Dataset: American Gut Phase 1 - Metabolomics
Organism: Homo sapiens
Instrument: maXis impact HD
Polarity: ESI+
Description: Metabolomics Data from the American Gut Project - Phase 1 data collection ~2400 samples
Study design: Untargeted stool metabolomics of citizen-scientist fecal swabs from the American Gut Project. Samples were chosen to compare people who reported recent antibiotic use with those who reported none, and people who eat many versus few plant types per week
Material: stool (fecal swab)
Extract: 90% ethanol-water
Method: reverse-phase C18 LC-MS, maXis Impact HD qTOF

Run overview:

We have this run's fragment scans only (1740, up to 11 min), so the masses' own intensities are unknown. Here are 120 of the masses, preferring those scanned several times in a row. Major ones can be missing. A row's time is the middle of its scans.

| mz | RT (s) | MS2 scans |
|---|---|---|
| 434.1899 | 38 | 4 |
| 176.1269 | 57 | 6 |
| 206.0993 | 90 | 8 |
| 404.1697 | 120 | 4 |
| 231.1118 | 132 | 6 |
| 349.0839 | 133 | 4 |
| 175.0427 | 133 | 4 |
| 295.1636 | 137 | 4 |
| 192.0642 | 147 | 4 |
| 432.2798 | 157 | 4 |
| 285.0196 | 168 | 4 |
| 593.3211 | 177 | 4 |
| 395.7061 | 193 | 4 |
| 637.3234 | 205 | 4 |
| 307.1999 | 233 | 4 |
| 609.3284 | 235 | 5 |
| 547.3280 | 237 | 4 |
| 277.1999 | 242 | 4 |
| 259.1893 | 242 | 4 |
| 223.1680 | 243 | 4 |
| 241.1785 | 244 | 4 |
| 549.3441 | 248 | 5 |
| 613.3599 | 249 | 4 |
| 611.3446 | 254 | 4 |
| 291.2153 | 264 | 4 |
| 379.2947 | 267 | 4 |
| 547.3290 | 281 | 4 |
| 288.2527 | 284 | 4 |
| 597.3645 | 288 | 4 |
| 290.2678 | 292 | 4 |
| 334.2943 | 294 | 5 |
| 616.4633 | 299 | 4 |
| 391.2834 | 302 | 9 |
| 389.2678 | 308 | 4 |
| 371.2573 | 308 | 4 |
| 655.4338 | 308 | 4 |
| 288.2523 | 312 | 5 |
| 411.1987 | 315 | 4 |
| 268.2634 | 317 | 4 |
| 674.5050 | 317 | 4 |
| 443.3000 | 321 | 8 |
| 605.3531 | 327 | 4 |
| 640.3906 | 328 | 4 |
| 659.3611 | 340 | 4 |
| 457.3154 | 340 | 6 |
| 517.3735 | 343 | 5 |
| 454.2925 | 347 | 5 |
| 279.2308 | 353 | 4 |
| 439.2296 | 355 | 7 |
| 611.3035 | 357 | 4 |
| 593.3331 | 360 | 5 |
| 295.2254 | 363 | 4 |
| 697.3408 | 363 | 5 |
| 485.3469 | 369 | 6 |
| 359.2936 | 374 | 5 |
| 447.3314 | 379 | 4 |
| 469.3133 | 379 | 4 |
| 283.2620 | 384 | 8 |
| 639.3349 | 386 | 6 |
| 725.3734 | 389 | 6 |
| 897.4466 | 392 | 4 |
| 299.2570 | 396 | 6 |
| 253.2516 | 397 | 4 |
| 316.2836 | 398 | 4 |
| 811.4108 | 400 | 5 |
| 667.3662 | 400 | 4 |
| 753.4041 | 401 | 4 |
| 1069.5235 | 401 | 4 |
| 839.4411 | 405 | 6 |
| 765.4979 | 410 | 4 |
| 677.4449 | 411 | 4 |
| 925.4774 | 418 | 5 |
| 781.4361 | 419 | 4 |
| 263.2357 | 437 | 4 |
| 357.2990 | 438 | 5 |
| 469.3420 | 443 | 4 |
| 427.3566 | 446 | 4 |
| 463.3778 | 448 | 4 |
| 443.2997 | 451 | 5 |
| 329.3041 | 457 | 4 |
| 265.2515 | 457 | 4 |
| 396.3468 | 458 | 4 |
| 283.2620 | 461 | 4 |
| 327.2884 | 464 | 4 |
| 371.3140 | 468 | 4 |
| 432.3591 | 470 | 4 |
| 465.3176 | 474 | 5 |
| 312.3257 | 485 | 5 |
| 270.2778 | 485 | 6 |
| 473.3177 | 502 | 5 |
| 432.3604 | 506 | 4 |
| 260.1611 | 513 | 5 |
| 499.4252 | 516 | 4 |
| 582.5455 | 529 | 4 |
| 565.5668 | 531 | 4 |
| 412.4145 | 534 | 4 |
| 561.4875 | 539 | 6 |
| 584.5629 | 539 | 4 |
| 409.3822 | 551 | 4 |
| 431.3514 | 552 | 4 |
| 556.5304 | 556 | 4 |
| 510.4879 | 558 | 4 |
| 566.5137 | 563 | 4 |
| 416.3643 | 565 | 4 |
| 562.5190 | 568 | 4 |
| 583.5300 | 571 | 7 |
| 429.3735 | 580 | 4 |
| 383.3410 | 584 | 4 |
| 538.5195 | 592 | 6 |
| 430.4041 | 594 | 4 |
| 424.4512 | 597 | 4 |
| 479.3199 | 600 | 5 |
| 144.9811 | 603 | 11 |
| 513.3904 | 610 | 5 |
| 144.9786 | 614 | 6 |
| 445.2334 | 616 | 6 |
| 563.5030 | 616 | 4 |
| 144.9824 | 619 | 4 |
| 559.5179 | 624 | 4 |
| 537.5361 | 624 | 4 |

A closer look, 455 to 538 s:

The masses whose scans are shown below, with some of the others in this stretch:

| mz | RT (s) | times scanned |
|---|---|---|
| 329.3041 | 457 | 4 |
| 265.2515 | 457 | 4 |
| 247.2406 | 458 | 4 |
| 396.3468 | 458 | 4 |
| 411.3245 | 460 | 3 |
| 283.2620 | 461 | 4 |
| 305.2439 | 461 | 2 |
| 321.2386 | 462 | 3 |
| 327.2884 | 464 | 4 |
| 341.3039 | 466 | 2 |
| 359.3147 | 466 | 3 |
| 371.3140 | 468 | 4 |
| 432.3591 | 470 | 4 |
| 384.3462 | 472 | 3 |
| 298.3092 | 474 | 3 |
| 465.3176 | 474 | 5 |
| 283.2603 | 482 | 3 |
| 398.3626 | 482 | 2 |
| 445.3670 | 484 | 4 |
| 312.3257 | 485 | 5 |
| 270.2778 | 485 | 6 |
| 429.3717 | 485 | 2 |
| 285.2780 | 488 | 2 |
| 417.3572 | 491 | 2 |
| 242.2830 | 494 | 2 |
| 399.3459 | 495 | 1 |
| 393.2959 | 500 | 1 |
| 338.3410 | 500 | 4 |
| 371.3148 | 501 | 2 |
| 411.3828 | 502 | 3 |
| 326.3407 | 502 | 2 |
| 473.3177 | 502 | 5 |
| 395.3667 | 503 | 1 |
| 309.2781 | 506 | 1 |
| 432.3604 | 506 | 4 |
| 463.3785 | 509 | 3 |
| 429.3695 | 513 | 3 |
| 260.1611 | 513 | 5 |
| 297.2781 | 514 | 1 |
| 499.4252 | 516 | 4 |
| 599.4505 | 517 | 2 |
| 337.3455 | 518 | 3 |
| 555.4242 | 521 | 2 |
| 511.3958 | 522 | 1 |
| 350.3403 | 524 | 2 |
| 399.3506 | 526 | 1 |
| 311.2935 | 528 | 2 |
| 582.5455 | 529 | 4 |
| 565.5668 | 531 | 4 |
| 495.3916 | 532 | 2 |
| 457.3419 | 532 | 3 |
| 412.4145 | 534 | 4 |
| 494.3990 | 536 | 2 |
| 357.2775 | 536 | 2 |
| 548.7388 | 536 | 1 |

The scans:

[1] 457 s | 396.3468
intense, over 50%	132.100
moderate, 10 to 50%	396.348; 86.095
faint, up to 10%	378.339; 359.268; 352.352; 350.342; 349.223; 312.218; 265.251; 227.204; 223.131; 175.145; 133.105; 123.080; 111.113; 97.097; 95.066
C24H46NO3+; most likely C24H45NO3 as [M+H]+. No structure assigned.
Assigned peaks: 86.095: C5H12N+; 132.100: C6H14NO2+; 265.251: C18H33O+ loss of C6H13NO2; 350.342: C23H44NO+ loss of CH2O2; 396.348: precursor

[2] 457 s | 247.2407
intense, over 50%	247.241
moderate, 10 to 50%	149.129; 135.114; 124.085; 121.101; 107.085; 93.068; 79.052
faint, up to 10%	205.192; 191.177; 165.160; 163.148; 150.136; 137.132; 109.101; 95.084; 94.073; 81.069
Ion formula C18H31+; adduct and structure open.
Possible structures (probability): octadeca-7,9,12-trien-6-ol, CCCCCC=CCC=CC=CC(O)CCCCC as [M+H-H2O]+ (0.16); octadeca-9,12,15-trien-8-ol, CCC=CCC=CCC=CC(O)CCCCCCC as [M+H-H2O]+ (0.08); octadeca-3,6,9,12-tetraene, CCC=CCC=CCC=CCC=CCCCCC as [M+H]+ (0.06); something else (0.70)
Assigned peaks: 79.052: C6H7+ loss of C12H24; 81.069: C6H9+ loss of C12H22; 93.068: C7H9+ loss of C11H22; 95.084: C7H11+ loss of C11H20; 107.085: C8H11+ loss of C10H20; 109.101: C8H13+ loss of C10H18; 121.101: C9H13+ loss of C9H18; 135.114: C10H15+ loss of C8H16; 137.132: C10H17+ loss of C8H14; 163.148: C12H19+ loss of C6H12; 191.177: C14H23+ loss of C4H8; 247.241: precursor

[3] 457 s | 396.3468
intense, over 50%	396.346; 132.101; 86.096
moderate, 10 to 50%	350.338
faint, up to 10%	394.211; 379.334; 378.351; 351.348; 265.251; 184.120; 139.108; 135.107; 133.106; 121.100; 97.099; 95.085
C24H45NO3, seen as [M+H]+: FA 18:1 amide of leucine. Double-bond position and branching are not determined.
Assigned peaks: 86.096: C5H12N+; 95.085: C7H11+; 121.100: C9H13+; 132.101: C6H14NO2+; 265.251: C18H33O+ loss of C6H13NO2; 350.338: C23H44NO+ loss of CH2O2; 396.346: precursor

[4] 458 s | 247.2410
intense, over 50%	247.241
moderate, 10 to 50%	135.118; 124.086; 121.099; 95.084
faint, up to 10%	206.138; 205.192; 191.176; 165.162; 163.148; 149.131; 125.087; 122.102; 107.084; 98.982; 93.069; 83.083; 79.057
Ion formula C18H31+; adduct and structure open. This scan alone may not settle the call.

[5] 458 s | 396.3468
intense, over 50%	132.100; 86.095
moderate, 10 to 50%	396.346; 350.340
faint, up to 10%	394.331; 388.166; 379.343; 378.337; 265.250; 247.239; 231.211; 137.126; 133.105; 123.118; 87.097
[M+H]+ of C24H45NO3. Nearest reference: FA 18:1 amide of leucine; the fit is partial.
Assigned peaks: 86.095: C5H12N+; 132.100: C6H14NO2+; 350.340: C23H44NO+ loss of CH2O2; 396.346: precursor

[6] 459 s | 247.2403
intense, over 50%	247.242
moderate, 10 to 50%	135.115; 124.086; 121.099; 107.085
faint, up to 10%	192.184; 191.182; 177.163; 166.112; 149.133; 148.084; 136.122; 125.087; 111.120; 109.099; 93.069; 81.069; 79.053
Ion formula C18H31+; adduct and structure open.
Assigned peaks: 79.053: C6H7+ loss of C12H24; 81.069: C6H9+ loss of C12H22; 93.069: C7H9+ loss of C11H22; 107.085: C8H11+ loss of C10H20; 121.099: C9H13+ loss of C9H18; 135.115: C10H15+ loss of C8H16; 177.163: C13H21+ loss of C5H10; 247.242: precursor

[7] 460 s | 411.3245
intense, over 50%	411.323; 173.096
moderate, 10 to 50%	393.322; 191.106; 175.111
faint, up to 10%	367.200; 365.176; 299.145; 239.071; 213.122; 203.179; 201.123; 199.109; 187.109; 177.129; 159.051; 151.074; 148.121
Ion formula C28H43O2+; adduct and structure open.
Assigned peaks: 151.074: C9H11O2+; 173.096: C12H13O+; 175.111: C12H15O+; 187.109: C13H15O+; 191.106: C12H15O2+; 199.109: C14H15O+; 203.179: C15H23+; 411.323: precursor

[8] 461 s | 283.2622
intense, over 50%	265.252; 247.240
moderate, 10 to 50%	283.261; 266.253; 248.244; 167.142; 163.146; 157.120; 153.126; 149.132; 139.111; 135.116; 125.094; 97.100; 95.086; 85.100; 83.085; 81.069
Ion formula C18H35O2+; adduct and structure open.
Assigned peaks: 81.069: C6H9+; 83.085: C6H11+; 85.100: C6H13+ loss of C12H22O2; 95.086: C7H11+ loss of C11H24O2; 97.100: C7H13+ loss of C11H22O2; 135.116: C10H15+; 139.111: C9H15O+ loss of C9H20O; 149.132: C11H17+; 153.126: C10H17O+ loss of C8H18O; 157.120: C9H17O2+ loss of C9H18; 167.142: C11H19O+ loss of C7H16O; 247.240: C18H31+ loss of 2 H2O; 265.252: C18H33O+ loss of H2O; 283.261: precursor

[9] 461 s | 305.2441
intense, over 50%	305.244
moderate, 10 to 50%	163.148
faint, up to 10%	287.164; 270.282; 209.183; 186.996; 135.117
Ion formula C18H34NaO2+; adduct and structure open. Another ion of the same compound would help confirm this.

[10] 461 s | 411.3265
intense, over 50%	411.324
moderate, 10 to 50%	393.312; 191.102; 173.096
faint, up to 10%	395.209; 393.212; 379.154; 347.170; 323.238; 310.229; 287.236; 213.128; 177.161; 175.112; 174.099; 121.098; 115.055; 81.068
Best ion formula, uncertain: C28H43O2+.

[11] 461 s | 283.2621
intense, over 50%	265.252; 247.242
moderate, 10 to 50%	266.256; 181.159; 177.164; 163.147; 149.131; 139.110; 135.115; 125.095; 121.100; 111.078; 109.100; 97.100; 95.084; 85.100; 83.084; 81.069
Ion formula C18H35O2+; adduct and structure open.
Assigned peaks: 81.069: C6H9+; 83.084: C6H11+; 85.100: C6H13+ loss of C12H22O2; 95.084: C7H11+ loss of C11H24O2; 97.100: C7H13+ loss of C11H22O2; 109.100: C8H13+ loss of C10H22O2; 111.078: C7H11O+ loss of C11H24O; 121.100: C9H13+; 125.095: C8H13O+ loss of C10H22O; 135.115: C10H15+; 139.110: C9H15O+ loss of C9H20O; 149.131: C11H17+; 247.242: C18H31+ loss of 2 H2O; 265.252: C18H33O+ loss of H2O

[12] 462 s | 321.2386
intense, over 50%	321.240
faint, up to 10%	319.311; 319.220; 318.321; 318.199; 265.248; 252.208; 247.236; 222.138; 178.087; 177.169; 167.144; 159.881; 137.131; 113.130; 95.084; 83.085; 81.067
Best ion formula, uncertain: C18H34NaO3+. This scan alone may not settle the call.

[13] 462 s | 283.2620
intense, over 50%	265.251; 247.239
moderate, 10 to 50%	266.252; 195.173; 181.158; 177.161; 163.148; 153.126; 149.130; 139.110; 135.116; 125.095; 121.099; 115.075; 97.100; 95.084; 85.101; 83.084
Ion formula C18H35O2+; adduct and structure open.
Assigned peaks: 83.084: C6H11+; 85.101: C6H13+ loss of C12H22O2; 95.084: C7H11+ loss of C11H24O2; 97.100: C7H13+ loss of C11H22O2; 115.075: C6H11O2+ loss of C12H24; 121.099: C9H13+; 125.095: C8H13O+ loss of C10H22O; 135.116: C10H15+; 139.110: C9H15O+ loss of C9H20O; 153.126: C10H17O+ loss of C8H18O; 181.158: C12H21O+ loss of C6H14O; 195.173: C13H23O+ loss of C5H12O; 247.239: C18H31+ loss of 2 H2O; 265.251: C18H33O+ loss of H2O

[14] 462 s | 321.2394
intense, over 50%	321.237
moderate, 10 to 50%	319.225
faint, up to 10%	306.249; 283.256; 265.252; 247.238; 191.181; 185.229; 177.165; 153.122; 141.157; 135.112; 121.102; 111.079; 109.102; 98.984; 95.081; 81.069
Best ion formula, uncertain: C18H34NaO3+. This scan alone may not settle the call.

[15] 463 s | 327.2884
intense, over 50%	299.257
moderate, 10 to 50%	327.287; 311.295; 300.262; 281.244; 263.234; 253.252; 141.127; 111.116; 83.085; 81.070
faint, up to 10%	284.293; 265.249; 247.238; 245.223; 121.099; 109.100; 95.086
C20H39O3+; most likely C20H38O3 as [M+H]+. No structure assigned.
Possible structures for C20H38O3 [M+H]+ (probability): ethyl 10-oxooctadecanoate, CCCCCCCCC(=O)CCCCCCCCC(=O)OCC (0.25); something else (0.75)
Assigned peaks: 81.070: C6H9+; 83.085: C6H11+; 95.086: C7H11+; 109.100: C8H13+; 111.116: C8H15+; 121.099: C9H13+; 141.127: C9H17O+ loss of C11H22O2; 245.223: C18H29+; 253.252: C17H33O+ loss of C3H6O2; 263.234: C18H31O+; 265.249: C18H33O+ loss of C2H6O2; 281.244: C18H33O2+ loss of C2H6O; 299.257: C18H35O3+ loss of C2H4; 327.287: precursor

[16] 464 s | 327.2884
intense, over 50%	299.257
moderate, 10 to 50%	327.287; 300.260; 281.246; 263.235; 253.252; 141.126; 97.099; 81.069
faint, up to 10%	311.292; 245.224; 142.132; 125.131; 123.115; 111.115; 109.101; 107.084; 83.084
C20H39O3+; most likely C20H38O3 as [M+H]+. No structure assigned.
Possible structures for C20H38O3 [M+H]+ (probability): ethyl 10-oxooctadecanoate, CCCCCCCCC(=O)CCCCCCCCC(=O)OCC (0.25); something else (0.75)
Assigned peaks: 81.069: C6H9+; 83.084: C6H11+; 97.099: C7H13+; 107.084: C8H11+; 109.101: C8H13+; 111.115: C8H15+; 123.115: C9H15+; 125.131: C9H17+; 141.126: C9H17O+ loss of C11H22O2; 245.224: C18H29+; 253.252: C17H33O+ loss of C3H6O2; 263.235: C18H31O+; 281.246: C18H33O2+ loss of C2H6O; 299.257: C18H35O3+ loss of C2H4; 327.287: precursor

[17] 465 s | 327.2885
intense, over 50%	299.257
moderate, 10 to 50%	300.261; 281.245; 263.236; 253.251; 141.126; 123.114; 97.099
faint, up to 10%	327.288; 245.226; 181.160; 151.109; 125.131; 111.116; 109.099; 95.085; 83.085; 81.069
C20H39O3+; most likely C20H38O3 as [M+H]+. No structure assigned.
Possible structures for C20H38O3 [M+H]+ (probability): ethyl 10-oxooctadecanoate, CCCCCCCCC(=O)CCCCCCCCC(=O)OCC (0.25); something else (0.75)
Assigned peaks: 81.069: C6H9+; 83.085: C6H11+; 95.085: C7H11+; 97.099: C7H13+; 109.099: C8H13+; 111.116: C8H15+; 125.131: C9H17+; 141.126: C9H17O+ loss of C11H22O2; 245.226: C18H29+; 253.251: C17H33O+ loss of C3H6O2; 263.236: C18H31O+; 281.245: C18H33O2+ loss of C2H6O; 299.257: C18H35O3+ loss of C2H4; 327.288: precursor

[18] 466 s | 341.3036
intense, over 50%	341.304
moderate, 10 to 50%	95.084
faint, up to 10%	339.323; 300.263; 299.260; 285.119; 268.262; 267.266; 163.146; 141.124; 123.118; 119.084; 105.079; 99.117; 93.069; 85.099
Best ion formula, uncertain: C21H41O3+.
Assigned peaks: 85.099: C6H13+; 93.069: C7H9+; 95.084: C7H11+; 99.117: C7H15+; 119.084: C9H11+; 163.146: C12H19+; 267.266: C18H35O+ loss of C3H6O2; 341.304: precursor

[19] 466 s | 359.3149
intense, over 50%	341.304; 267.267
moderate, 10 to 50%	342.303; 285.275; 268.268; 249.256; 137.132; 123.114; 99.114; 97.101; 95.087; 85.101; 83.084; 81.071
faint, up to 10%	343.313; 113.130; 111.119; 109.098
Likely the lipid MG 18:0 (C21H42O4, [M+H]+).
Assigned peaks: 83.084: C6H11+; 85.101: C6H13+; 97.101: C7H13+; 137.132: C10H17+; 249.256: C18H33+; 267.267: C18H35O+ loss of C3H8O3; 285.275: C18H37O2+ loss of C3H6O2; 341.304: C21H41O3+ loss of H2O

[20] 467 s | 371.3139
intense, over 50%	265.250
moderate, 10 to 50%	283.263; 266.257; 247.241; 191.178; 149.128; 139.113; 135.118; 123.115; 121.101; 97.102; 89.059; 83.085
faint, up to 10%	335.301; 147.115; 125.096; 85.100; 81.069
C22H43O4+; most likely C22H42O4 as [M+H]+. No structure assigned.
Possible structures for C22H42O4 [M+H]+ (probability): 12-butanoyloxyoctadecanoic acid, CCCCCCC(CCCCCCCCCCC(=O)O)OC(=O)CCC (0.08); 9-butanoyloxyoctadecanoic acid, CCCCCCCCCC(CCCCCCCC(=O)O)OC(=O)CCC (0.06); something else (0.86)
Assigned peaks: 81.069: C6H9+; 83.085: C6H11+; 85.100: C6H13+; 121.101: C9H13+; 123.115: C9H15+; 125.096: C8H13O+; 147.115: C11H15+; 191.178: C14H23+; 265.250: C18H33O+ loss of C4H10O3; 283.263: C18H35O2+ loss of C4H8O2

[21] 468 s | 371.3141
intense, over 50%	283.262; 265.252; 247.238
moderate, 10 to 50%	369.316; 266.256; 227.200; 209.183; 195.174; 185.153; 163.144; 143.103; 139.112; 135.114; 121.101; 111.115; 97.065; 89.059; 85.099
C22H43O4+; most likely C22H42O4 as [M+H]+. No structure assigned. Class: Fatty Acyls.
Possible structures for C22H42O4 [M+H]+ (probability): 12-butanoyloxyoctadecanoic acid, CCCCCCC(CCCCCCCCCCC(=O)O)OC(=O)CCC (0.08); 9-butanoyloxyoctadecanoic acid, CCCCCCCCCC(CCCCCCCC(=O)O)OC(=O)CCC (0.06); something else (0.86)
Assigned peaks: 85.099: C6H13+; 97.065: C6H9O+; 121.101: C9H13+; 139.112: C9H15O+; 185.153: C11H21O2+ loss of C11H22O2; 227.200: C14H27O2+ loss of C8H16O2; 265.252: C18H33O+ loss of C4H10O3; 283.262: C18H35O2+ loss of C4H8O2

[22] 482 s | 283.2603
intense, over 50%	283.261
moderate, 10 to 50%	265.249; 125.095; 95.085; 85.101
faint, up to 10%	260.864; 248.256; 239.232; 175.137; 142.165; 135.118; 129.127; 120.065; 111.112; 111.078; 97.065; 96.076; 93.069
Ion formula C18H35O2+; adduct and structure open. This scan alone may not settle the call.

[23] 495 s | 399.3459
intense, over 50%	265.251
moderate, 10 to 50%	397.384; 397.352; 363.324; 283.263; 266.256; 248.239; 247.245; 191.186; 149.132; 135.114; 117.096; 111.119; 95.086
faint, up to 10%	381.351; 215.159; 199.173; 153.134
Best ion formula, uncertain: C24H47O4+.

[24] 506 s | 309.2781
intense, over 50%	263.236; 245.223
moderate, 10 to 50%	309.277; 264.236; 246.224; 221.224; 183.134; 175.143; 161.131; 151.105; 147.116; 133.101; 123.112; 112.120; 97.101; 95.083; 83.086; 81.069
Likely the lipid FA 18:2 ethyl ester (C20H36O2, [M+H]+).

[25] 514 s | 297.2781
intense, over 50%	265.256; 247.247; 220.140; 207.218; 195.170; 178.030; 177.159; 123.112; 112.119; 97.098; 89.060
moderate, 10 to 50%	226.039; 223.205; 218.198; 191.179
Best ion formula, uncertain: C19H37O2+. Much of the strong signal is not assigned to this ion.

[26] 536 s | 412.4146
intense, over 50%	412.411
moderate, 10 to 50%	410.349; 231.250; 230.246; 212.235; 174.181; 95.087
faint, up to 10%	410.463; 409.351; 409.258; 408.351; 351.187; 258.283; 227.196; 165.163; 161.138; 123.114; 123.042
Best ion formula, uncertain: C26H54NO2+.

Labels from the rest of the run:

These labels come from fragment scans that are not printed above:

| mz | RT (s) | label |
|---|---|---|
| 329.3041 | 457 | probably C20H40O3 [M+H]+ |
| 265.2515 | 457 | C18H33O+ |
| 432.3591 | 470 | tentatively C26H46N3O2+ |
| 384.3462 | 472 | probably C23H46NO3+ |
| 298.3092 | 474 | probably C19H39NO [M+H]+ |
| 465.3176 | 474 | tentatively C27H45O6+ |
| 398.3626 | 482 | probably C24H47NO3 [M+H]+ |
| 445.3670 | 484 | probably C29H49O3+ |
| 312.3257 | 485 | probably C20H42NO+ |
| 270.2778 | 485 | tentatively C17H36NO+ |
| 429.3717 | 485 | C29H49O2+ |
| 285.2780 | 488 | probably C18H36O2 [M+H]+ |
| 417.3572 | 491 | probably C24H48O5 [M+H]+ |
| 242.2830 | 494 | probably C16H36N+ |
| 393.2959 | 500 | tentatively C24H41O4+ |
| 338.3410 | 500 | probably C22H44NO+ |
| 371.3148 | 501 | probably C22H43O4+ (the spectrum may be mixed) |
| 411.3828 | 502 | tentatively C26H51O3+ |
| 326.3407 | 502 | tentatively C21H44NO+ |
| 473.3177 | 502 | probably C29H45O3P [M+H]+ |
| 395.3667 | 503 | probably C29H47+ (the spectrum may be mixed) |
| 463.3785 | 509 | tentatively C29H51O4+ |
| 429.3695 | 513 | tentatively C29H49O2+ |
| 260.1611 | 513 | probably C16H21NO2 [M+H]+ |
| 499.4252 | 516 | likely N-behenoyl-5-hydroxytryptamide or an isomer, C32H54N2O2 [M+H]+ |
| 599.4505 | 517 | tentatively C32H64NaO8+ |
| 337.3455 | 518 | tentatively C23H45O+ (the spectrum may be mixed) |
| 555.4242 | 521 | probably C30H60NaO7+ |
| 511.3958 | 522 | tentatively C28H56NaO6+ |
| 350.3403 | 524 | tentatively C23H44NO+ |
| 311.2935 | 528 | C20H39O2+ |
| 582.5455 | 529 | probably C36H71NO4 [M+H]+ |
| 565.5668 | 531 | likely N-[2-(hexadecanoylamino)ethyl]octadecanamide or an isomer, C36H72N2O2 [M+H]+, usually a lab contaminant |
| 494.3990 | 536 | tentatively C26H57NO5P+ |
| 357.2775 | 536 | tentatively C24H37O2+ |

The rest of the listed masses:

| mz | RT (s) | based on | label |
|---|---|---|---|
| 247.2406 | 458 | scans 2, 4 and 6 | C18H31+ |
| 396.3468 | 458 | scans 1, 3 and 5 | putatively FA 18:1 amide of leucine, C24H45NO3 [M+H]+ |
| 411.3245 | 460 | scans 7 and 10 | C28H43O2+ |
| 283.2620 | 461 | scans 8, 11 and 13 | C18H35O2+ |
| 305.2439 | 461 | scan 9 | probably C18H34NaO2+ |
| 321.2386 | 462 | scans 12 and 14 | tentatively C18H34NaO3+ |
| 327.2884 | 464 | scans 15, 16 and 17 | probably C20H38O3 [M+H]+ |
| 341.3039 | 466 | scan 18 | tentatively C21H41O3+ |
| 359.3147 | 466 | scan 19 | likely MG 18:0, C21H42O4 [M+H]+ |
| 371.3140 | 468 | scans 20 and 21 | probably C22H42O4 [M+H]+ |
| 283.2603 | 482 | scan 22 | probably C18H35O2+ |
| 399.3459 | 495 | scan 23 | tentatively C24H47O4+ |
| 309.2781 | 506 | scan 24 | likely FA 18:2 ethyl ester, C20H36O2 [M+H]+ |
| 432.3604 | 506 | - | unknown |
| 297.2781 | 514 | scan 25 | tentatively C19H37O2+ (the spectrum may be mixed) |
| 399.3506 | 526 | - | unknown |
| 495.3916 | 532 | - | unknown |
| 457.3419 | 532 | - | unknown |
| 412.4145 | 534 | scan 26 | tentatively C26H54NO2+ |
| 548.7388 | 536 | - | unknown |